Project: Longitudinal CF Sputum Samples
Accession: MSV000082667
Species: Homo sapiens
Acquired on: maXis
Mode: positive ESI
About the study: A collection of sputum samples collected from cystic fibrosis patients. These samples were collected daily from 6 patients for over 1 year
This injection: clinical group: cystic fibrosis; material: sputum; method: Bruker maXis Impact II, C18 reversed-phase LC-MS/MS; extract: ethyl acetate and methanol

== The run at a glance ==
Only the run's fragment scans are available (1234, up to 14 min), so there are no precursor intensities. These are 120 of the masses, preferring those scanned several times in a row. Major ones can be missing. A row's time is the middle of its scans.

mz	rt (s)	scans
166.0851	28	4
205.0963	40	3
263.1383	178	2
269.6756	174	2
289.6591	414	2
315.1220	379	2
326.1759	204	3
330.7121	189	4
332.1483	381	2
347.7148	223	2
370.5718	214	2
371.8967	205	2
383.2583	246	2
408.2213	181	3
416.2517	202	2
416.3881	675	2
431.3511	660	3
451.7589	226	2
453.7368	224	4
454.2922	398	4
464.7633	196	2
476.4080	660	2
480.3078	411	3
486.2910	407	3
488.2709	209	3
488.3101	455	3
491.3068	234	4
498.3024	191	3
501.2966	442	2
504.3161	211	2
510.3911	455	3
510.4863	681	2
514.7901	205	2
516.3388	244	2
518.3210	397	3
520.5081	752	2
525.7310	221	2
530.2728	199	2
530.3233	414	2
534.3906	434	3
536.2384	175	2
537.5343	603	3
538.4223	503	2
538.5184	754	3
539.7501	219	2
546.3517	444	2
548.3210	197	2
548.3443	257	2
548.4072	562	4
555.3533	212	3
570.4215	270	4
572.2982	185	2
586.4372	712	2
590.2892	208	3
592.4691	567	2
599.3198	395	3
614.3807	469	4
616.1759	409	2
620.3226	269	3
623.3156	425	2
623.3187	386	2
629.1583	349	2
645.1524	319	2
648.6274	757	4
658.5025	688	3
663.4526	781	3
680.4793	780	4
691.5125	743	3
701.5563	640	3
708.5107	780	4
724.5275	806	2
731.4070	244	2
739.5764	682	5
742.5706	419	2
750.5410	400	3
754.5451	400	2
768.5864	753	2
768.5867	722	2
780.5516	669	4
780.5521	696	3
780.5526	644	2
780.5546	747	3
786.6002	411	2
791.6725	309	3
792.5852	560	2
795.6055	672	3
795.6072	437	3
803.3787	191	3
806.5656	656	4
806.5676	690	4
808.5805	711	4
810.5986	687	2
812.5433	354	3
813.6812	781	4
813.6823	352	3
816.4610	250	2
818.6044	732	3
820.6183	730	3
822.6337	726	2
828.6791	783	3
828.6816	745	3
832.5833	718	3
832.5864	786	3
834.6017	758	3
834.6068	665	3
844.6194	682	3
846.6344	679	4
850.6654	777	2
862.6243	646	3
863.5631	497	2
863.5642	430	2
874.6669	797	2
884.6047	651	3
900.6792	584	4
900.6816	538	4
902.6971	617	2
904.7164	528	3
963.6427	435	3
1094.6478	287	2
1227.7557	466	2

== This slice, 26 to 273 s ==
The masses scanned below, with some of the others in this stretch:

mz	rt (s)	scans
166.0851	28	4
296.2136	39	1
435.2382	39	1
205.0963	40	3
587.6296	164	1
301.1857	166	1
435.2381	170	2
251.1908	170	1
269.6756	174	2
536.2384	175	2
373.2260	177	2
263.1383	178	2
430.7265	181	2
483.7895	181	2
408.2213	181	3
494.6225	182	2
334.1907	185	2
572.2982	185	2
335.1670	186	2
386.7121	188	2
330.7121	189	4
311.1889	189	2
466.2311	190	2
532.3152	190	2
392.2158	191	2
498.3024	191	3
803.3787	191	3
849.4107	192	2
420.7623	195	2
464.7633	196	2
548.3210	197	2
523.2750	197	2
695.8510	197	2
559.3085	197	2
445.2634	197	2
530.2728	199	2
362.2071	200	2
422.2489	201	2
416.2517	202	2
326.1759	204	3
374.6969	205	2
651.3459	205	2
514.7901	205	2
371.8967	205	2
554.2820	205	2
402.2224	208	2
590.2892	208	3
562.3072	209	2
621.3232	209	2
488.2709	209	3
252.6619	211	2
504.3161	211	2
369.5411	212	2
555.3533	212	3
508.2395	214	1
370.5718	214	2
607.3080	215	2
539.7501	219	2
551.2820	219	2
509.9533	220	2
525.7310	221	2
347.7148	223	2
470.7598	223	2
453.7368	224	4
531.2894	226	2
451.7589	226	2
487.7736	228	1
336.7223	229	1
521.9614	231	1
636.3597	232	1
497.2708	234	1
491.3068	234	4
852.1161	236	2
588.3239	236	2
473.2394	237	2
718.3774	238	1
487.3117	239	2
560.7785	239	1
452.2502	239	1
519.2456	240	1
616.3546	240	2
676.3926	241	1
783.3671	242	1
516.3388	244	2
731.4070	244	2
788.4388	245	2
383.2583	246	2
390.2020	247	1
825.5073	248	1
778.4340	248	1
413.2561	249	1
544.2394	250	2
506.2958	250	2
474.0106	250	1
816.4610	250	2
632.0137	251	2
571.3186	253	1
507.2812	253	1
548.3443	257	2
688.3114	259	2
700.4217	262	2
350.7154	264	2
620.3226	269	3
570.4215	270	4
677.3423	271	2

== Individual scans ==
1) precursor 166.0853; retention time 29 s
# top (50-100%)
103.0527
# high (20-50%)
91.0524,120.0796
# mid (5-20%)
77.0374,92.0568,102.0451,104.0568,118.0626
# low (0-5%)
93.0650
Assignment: Tentative composition C9H12NO2+. This scan alone may not settle the call.
Fragment ions: 120.0796 C8H10N+ loss of CH2O2; 103.0527 C8H7+ loss of CH5NO2; 77.0374 C6H5+ loss of C3H7NO2
Ranked candidates for C9H11NO2 [M+H]+: Phenylalanine, NC(Cc1ccccc1)C(=O)O, p=0.20; other, p=0.80

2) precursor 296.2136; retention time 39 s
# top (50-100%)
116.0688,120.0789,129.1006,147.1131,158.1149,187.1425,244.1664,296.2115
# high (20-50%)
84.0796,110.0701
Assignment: Fragments with one fitting formula: 110.0701 C5H8N3+, 84.0796 C5H10N+. Commonly read as 110.0701 (histidine immonium), 84.0796 (lysine or pipecolate immonium), though other structures fit. No formula scored well. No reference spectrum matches.

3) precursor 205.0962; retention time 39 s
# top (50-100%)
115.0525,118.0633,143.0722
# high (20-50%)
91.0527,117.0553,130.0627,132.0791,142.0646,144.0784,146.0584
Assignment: Tentative composition C11H13N2O2+. This scan alone may not settle the call.
Fragment ions: 146.0584 C9H8NO+ loss of C2H5NO; 143.0722 C10H9N+•; 142.0646 C10H8N+ loss of CH5NO2; 132.0791 C9H10N+ loss of C2H3NO2; 118.0633 C8H8N+ loss of C3H5NO2; 115.0525 C9H7+ loss of C2H6N2O2; 91.0527 C7H7+ loss of C4H6N2O2

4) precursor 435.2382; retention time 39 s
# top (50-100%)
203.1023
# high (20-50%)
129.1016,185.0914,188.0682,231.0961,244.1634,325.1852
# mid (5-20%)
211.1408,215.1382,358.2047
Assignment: Fragments with one fitting formula: 129.1016 C6H13N2O+. No formula scored well. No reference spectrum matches.

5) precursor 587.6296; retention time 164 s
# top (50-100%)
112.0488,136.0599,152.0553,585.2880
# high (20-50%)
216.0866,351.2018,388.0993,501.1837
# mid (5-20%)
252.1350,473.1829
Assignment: No formula scored well. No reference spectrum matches.

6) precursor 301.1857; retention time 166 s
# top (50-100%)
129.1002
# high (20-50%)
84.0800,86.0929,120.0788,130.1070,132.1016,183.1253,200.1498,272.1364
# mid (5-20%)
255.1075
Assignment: Fragments with one fitting formula: 84.0800 C5H10N+. Commonly read as 84.0800 (lysine or pipecolate immonium), though other structures fit. No formula scored well. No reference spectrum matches.

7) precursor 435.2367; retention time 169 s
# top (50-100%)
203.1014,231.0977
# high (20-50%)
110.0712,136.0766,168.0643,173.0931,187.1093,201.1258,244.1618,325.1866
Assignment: Fragments with one fitting formula: 168.0643 C8H10NO3+. No formula scored well. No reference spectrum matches.

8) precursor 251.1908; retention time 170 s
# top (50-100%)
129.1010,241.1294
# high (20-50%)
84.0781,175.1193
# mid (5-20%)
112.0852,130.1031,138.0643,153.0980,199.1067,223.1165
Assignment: No formula scored well. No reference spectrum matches.

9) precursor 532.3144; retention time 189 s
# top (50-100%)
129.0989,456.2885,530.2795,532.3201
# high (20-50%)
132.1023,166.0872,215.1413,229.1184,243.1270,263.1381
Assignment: No formula scored well. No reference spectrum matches.

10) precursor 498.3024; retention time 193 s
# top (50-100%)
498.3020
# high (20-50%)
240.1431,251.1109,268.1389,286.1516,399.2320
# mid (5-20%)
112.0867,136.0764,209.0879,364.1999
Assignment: C22H40N7O6+; most likely C22H39N7O6 as [M+H]+. No structure assigned.
Fragment ions: 498.3020 precursor; 399.2320 C17H31N6O5+ loss of C5H9NO; 268.1389 C11H18N5O3+; 251.1109 C9H13N7O2+•; 112.0867 C5H10N3+
Ranked candidates for C22H39N7O6 [M+H]+: CC(C)CC(NC(=O)C(CCCNC(=N)N)NC(=O)C1CCC(=O)N1)C(=O)NC(C(=O)O)C(C)C (in silico), p=0.12; CCC(C)C(NC(=O)C(CCCNC(=N)N)NC(=O)C1CCC(=O)N1)C(=O)NC(C(=O)O)C(C)C (in silico), p=0.05; other, p=0.83

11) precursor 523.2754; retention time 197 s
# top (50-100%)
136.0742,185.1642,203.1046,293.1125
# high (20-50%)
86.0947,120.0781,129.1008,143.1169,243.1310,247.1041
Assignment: C25H39N4O8+; most likely C25H38N4O8 as [M+H]+. No structure assigned. Likely class: Polypeptides.
Fragment ions: 203.1046 C13H15O2+; 185.1642 C10H21N2O+; 143.1169 C7H15N2O+; 136.0742 C8H10NO+; 129.1008 C6H13N2O+

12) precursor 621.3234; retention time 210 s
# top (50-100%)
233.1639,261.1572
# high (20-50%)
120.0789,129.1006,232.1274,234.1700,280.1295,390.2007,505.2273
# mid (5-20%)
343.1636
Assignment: C29H45N6O9+; most likely C29H44N6O9 as [M+H]+. No structure assigned. Likely class: Carboxylic acids and derivatives.
Fragment ions: 343.1636 C19H23N2O4+; 261.1572 C15H21N2O2+; 233.1639 C14H21N2O+; 232.1274 C9H18N3O4+; 129.1006 C6H13N2O+; 120.0789 C8H10N+
Ranked candidates for C29H44N6O9 [M+H]+: CCC(C)C(NC(=O)C(N)Cc1ccccc1)C(=O)NC(CCC(=O)O)C(=O)NC(CC(N)=O)C(=O)NC(C(=O)O)C(C)C (in silico), p=0.06; CC(C)CC(NC(=O)C(N)Cc1ccccc1)C(=O)NC(CCC(=O)O)C(=O)NC(CC(N)=O)C(=O)NC(C(=O)O)C(C)C (in silico), p=0.05; other, p=0.89

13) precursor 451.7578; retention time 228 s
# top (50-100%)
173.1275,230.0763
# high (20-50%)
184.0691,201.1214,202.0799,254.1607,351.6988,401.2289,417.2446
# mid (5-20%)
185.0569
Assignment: Fragments with one fitting formula: 173.1275 C8H17N2O2+. No formula scored well. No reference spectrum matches.

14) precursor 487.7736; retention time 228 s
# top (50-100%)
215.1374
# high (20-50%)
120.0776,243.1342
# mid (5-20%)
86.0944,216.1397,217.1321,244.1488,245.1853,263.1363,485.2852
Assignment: No formula scored well. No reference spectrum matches.

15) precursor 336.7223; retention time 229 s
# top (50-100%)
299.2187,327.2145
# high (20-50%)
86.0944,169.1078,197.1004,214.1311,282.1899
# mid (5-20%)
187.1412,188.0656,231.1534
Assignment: No formula scored well. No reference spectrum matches.

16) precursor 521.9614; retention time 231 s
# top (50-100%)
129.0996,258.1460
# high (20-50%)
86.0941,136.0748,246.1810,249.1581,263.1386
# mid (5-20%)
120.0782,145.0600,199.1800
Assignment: Fragments with one fitting formula: 145.0600 C5H9N2O3+, 136.0748 C8H10NO+. Commonly read as 136.0748 (tyrosine immonium), though other structures fit. No formula scored well. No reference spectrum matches.

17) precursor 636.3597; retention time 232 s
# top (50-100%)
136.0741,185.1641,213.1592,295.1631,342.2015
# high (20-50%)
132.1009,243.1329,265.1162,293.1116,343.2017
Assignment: C31H50N5O9+; most likely C31H49N5O9 as [M+H]+. No structure assigned.
Fragment ions: 295.1631 C15H23N2O4+; 293.1116 C14H17N2O5+; 265.1162 C13H17N2O4+; 243.1329 C11H19N2O4+; 185.1641 C10H21N2O+; 136.0741 C8H10NO+; 132.1009 C6H14NO2+

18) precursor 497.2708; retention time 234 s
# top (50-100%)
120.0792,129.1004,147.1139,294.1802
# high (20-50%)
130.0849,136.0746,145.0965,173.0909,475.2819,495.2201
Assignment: Fragments with one fitting formula: 173.0909 C7H13N2O3+, 145.0965 C6H13N2O2+, 136.0746 C8H10NO+, 130.0849 C6H12NO2+. Commonly read as 136.0746 (tyrosine immonium), though other structures fit. No formula scored well. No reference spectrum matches.

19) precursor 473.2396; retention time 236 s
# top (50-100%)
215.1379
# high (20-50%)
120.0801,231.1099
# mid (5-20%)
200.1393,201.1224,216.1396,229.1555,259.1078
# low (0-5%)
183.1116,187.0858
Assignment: Ion formula C24H33N4O6+; adduct and structure open.
Fragment ions: 215.1379 C10H19N2O3+; 201.1224 C9H17N2O3+; 187.0858 C11H11N2O+; 183.1116 C9H15N2O2+; 120.0801 C8H10N+

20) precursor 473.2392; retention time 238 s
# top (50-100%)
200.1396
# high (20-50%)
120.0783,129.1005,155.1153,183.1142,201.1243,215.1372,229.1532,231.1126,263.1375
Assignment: C24H33N4O6+; most likely C24H32N4O6 as [M+H]+. No structure assigned. This scan alone may not settle the call.
Fragment ions: 263.1375 C14H19N2O3+; 229.1532 C11H21N2O3+; 215.1372 C10H19N2O3+; 201.1243 C12H15N3+•; 129.1005 C6H13N2O+
Ranked candidates for C24H32N4O6 [M+H]+: CC(C)C(NC(=O)C1CCCN1C(=O)C(Cc1ccccc1)NC(=O)C1CCC(=O)N1)C(=O)O (in silico), p=0.14; other, p=0.86

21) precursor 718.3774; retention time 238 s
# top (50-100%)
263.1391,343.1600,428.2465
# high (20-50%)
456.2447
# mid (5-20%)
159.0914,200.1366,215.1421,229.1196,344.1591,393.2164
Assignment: C34H52N7O10+; most likely C34H51N7O10 as [M+H]+. No structure assigned.
Fragment ions: 456.2447 C25H34N3O5+; 393.2164 C27H27N3+•; 263.1391 C17H17N3+•; 215.1421 C15H19O+; 159.0914 C10H11N2+

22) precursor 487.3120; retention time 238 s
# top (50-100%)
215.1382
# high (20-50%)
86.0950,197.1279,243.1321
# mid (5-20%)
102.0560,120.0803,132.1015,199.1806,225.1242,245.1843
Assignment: C23H43N4O7+; most likely C23H42N4O7 as [M+H]+. No structure assigned.
Fragment ions: 245.1843 C12H25N2O3+; 243.1321 C11H19N2O4+; 215.1382 C10H19N2O3+; 197.1279 C10H17N2O2+; 132.1015 C6H14NO2+; 120.0803 C8H10N+; 86.0950 C5H12N+

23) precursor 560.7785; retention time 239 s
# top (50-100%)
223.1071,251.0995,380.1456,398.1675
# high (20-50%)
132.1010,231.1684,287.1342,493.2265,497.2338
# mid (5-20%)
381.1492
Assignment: Fragments with one fitting formula: 132.1010 C6H14NO2+. No formula scored well. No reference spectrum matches.

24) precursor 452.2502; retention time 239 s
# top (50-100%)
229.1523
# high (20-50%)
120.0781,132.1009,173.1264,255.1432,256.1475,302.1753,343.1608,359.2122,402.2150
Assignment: Tentative composition C20H38NO10+. The call may need more than this one scan.

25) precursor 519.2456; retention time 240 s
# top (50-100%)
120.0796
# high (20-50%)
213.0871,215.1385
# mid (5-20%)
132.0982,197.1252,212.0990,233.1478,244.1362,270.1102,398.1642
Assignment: Tentative composition C25H35N4O8+. This scan alone may not settle the call.
Fragment ions: 398.1642 C18H26N2O8+•; 270.1102 C16H16NO3+; 233.1478 C10H21N2O4+; 213.0871 C12H11N3O+•; 120.0796 C8H10N+
Ranked candidates for C25H36N4O9 [M+H-H2O]+: CCC(C)C(NC(=O)C(CCC(=O)O)NC(=O)C(CCC(=O)O)NC(=O)C(N)Cc1ccccc1)C(=O)O, p=0.11; other, p=0.89

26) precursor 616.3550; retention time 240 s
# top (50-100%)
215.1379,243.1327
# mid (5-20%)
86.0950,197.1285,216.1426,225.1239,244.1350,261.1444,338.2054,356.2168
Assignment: C28H50N5O10+; most likely C28H49N5O10 as [M+H]+. No structure assigned.
Fragment ions: 356.2168 C19H32O6+•; 338.2054 C17H28N3O4+; 261.1444 C14H19N3O2+•; 243.1327 C11H19N2O4+; 215.1379 C10H19N2O3+; 86.0950 C5H12N+

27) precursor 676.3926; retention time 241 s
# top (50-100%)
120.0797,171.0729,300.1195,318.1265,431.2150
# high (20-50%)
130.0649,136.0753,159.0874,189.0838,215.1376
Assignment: Fragments with one fitting formula: 120.0797 C8H10N+. Commonly read as 120.0797 (phenylalanine immonium), though other structures fit. No formula scored well. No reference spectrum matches.

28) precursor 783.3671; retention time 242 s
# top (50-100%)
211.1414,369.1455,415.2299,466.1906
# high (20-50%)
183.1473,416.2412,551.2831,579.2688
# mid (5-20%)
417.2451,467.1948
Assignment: No formula scored well. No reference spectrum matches.

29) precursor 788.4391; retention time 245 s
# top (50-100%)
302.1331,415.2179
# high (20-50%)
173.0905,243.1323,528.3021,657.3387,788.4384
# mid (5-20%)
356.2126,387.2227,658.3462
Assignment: C35H62N7O13+; most likely C35H61N7O13 as [M+H]+. No structure assigned. Likely class: Carboxylic acids and derivatives.
Fragment ions: 788.4384 precursor; 658.3462 C29H50N6O11+•; 657.3387 C29H49N6O11+ loss of C6H13NO2; 243.1323 C11H19N2O4+; 173.0905 C7H13N2O3+

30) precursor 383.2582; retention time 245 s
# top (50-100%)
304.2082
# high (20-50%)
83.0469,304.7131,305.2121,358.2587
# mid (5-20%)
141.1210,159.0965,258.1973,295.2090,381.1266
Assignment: No formula scored well. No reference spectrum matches.

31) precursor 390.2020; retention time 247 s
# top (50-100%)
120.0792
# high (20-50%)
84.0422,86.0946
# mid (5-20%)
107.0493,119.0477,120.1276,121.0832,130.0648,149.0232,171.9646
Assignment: Tentative composition C20H28N3O5+.
Fragment ions: 130.0648 C9H8N+; 120.0792 C8H10N+; 119.0477 C8H7O+; 107.0493 C7H7O+
Ranked candidates for C20H29N3O6 [M+H-H2O]+: Phe-Leu-Glu, CC(C)CC(NC(=O)C(N)Cc1ccccc1)C(=O)NC(CCC(=O)O)C(=O)O, p=0.14; Phe-Glu-Ile, CCC(C)C(NC(=O)C(CCC(=O)O)NC(=O)C(N)Cc1ccccc1)C(=O)O, p=0.04; other, p=0.82

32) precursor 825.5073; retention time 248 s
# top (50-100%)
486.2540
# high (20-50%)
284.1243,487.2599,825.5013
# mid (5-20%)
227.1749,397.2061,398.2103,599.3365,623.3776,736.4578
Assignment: Tentative composition C39H69N8O11+.

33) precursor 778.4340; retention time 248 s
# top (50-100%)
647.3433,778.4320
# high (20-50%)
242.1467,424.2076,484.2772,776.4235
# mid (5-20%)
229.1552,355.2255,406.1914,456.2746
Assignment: C37H60N7O11+; most likely C37H59N7O11 as [M+H]+. No structure assigned. This scan alone may not settle the call.
Fragment ions: 778.4320 precursor; 647.3433 C27H49N7O11+•; 484.2772 C27H38N3O5+; 456.2746 C16H38N7O8+; 355.2255 C26H29N+•; 242.1467 C9H18N6O2+•; 229.1552 C14H19N3+•

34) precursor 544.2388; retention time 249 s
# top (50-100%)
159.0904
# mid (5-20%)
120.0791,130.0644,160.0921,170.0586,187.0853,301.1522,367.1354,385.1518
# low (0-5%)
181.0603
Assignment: C26H34N5O8+; most likely C26H33N5O8 as [M+H]+. No structure assigned.
Fragment ions: 385.1518 C24H21N2O3+; 367.1354 C18H23O8+ loss of C8H11N5; 301.1522 C17H21N2O3+; 187.0853 C11H11N2O+; 181.0603 C8H9N2O3+; 170.0586 C11H8NO+; 159.0904 C10H11N2+; 130.0644 C9H8N+; 120.0791 C8H10N+

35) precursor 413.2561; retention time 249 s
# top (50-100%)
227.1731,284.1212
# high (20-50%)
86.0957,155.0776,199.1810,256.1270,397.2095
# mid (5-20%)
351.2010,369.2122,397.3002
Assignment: Fragments with one fitting formula: 86.0957 C5H12N+. Commonly read as 86.0957 (leucine or isoleucine immonium), though other structures fit. No formula scored well. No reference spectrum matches.

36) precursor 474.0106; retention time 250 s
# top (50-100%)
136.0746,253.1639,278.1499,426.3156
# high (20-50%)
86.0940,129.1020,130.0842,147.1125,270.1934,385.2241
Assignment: Fragments with one fitting formula: 136.0746 C8H10NO+. Commonly read as 136.0746 (tyrosine immonium), though other structures fit. No formula scored well. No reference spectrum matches.

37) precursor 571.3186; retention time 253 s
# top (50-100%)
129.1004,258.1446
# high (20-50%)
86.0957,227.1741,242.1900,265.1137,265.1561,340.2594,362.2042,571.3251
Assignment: Fragments with one fitting formula: 86.0957 C5H12N+. Commonly read as 86.0957 (leucine or isoleucine immonium), though other structures fit. No formula scored well. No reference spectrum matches.

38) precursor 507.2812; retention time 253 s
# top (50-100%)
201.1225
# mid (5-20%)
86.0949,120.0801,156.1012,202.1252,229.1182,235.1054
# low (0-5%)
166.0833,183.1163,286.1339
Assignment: [M+H]+ of C25H38N4O7; a weak lead is CC(C)CC(NC(=O)C(NC(=O)C(N)CCC(=O)O)C(C)C)C(=O)NC(Cc1ccccc1)C(=O)O or something close to it. Likely class: Polypeptides.
Fragment ions: 235.1054 C12H15N2O3+; 201.1225 C9H17N2O3+; 156.1012 C8H14NO2+; 120.0801 C8H10N+; 86.0949 C5H12N+

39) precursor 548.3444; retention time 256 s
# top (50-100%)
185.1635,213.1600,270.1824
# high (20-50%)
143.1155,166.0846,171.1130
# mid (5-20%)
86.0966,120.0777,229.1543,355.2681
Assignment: C28H46N5O6+; most likely C28H45N5O6 as [M+H]+. No structure assigned. Likely class: Polypeptides.
Fragment ions: 355.2681 C18H35N4O3+ loss of C10H11NO3; 270.1824 C18H24NO+; 185.1635 C10H21N2O+; 166.0846 C9H12NO2+; 86.0966 C5H12N+

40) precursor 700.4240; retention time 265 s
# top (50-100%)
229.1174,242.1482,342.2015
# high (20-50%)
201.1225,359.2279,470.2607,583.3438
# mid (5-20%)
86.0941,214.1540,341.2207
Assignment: Ion formula C32H58N7O10+; adduct and structure open. Likely class: Carboxylic acids and derivatives.
Fragment ions: 342.2015 C17H24N7O+; 341.2207 C21H29N2O2+; 242.1482 C11H20N3O3+; 214.1540 C10H20N3O2+; 201.1225 C9H17N2O3+

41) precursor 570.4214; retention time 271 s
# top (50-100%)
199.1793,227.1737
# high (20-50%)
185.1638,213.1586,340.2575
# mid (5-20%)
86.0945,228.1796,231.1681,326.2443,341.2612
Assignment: C29H56N5O6+; most likely C29H55N5O6 as [M+H]+. No structure assigned.
Fragment ions: 340.2575 C18H34N3O3+; 231.1681 C11H23N2O3+; 227.1737 C12H23N2O2+; 213.1586 C11H21N2O2+; 199.1793 C11H23N2O+; 185.1638 C10H21N2O+

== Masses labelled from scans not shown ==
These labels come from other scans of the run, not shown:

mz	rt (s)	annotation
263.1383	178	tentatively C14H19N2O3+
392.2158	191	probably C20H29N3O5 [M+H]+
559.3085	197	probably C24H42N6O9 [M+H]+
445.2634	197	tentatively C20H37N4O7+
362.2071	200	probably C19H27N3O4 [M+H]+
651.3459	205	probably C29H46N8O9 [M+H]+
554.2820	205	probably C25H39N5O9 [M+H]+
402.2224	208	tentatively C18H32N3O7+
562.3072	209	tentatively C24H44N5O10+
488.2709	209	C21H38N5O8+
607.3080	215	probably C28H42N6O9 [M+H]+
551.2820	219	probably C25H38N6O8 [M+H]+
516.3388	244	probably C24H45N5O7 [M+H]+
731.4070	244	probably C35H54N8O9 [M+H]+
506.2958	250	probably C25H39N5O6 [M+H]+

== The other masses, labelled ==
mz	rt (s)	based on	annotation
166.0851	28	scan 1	tentatively C9H12NO2+
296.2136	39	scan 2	unlabelled
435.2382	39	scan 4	unlabelled
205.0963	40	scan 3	tentatively C11H13N2O2+
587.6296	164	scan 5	unlabelled
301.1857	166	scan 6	unlabelled
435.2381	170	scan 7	unlabelled
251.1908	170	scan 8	unlabelled
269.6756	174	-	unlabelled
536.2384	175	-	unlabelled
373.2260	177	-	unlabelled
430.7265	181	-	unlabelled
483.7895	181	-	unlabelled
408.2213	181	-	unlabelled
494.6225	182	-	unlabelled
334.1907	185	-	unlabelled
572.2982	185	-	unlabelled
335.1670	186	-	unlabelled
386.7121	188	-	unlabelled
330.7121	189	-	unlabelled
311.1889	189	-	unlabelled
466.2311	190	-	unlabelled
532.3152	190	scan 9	unlabelled
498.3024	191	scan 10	probably C22H39N7O6 [M+H]+
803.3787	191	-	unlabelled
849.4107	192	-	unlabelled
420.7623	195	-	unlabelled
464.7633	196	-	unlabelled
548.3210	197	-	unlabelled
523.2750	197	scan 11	probably C25H38N4O8 [M+H]+
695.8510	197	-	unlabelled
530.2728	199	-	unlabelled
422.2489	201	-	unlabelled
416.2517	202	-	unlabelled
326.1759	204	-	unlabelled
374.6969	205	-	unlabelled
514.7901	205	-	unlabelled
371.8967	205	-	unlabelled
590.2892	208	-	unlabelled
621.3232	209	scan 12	probably C29H44N6O9 [M+H]+
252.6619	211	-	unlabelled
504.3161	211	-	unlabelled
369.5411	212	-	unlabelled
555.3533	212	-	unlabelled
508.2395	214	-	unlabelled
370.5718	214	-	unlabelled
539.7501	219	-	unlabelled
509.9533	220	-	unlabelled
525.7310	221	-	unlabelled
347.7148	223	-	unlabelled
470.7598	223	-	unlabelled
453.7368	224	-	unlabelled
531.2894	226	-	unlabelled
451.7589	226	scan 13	unlabelled
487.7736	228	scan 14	unlabelled
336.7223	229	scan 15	unlabelled
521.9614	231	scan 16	unlabelled
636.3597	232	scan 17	probably C31H49N5O9 [M+H]+
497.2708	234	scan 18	unlabelled
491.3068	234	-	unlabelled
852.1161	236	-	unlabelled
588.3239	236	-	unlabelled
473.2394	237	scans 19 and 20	probably C24H32N4O6 [M+H]+
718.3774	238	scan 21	probably C34H51N7O10 [M+H]+
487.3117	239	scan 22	probably C23H42N4O7 [M+H]+
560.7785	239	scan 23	unlabelled
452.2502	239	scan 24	tentatively C20H38NO10+
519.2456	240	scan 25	tentatively C25H35N4O8+
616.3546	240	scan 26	probably C28H49N5O10 [M+H]+
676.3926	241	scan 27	unlabelled
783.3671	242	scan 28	unlabelled
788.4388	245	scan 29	probably C35H61N7O13 [M+H]+
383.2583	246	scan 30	unlabelled
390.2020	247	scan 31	tentatively C20H28N3O5+
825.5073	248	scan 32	tentatively C39H69N8O11+
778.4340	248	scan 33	probably C37H59N7O11 [M+H]+
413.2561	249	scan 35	unlabelled
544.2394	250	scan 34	probably C26H33N5O8 [M+H]+
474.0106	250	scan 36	unlabelled
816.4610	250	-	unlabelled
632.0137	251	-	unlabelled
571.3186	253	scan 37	unlabelled
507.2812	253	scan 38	tentatively CC(C)CC(NC(=O)C(NC(=O)C(N)CCC(=O)O)C(C)C)C(=O)NC(Cc1ccccc1)C(=O)O or an isomer, C25H38N4O7 [M+H]+
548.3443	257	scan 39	probably C28H45N5O6 [M+H]+
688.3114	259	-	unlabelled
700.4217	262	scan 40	C32H58N7O10+
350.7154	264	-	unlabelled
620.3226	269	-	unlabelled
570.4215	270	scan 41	probably C29H55N5O6 [M+H]+
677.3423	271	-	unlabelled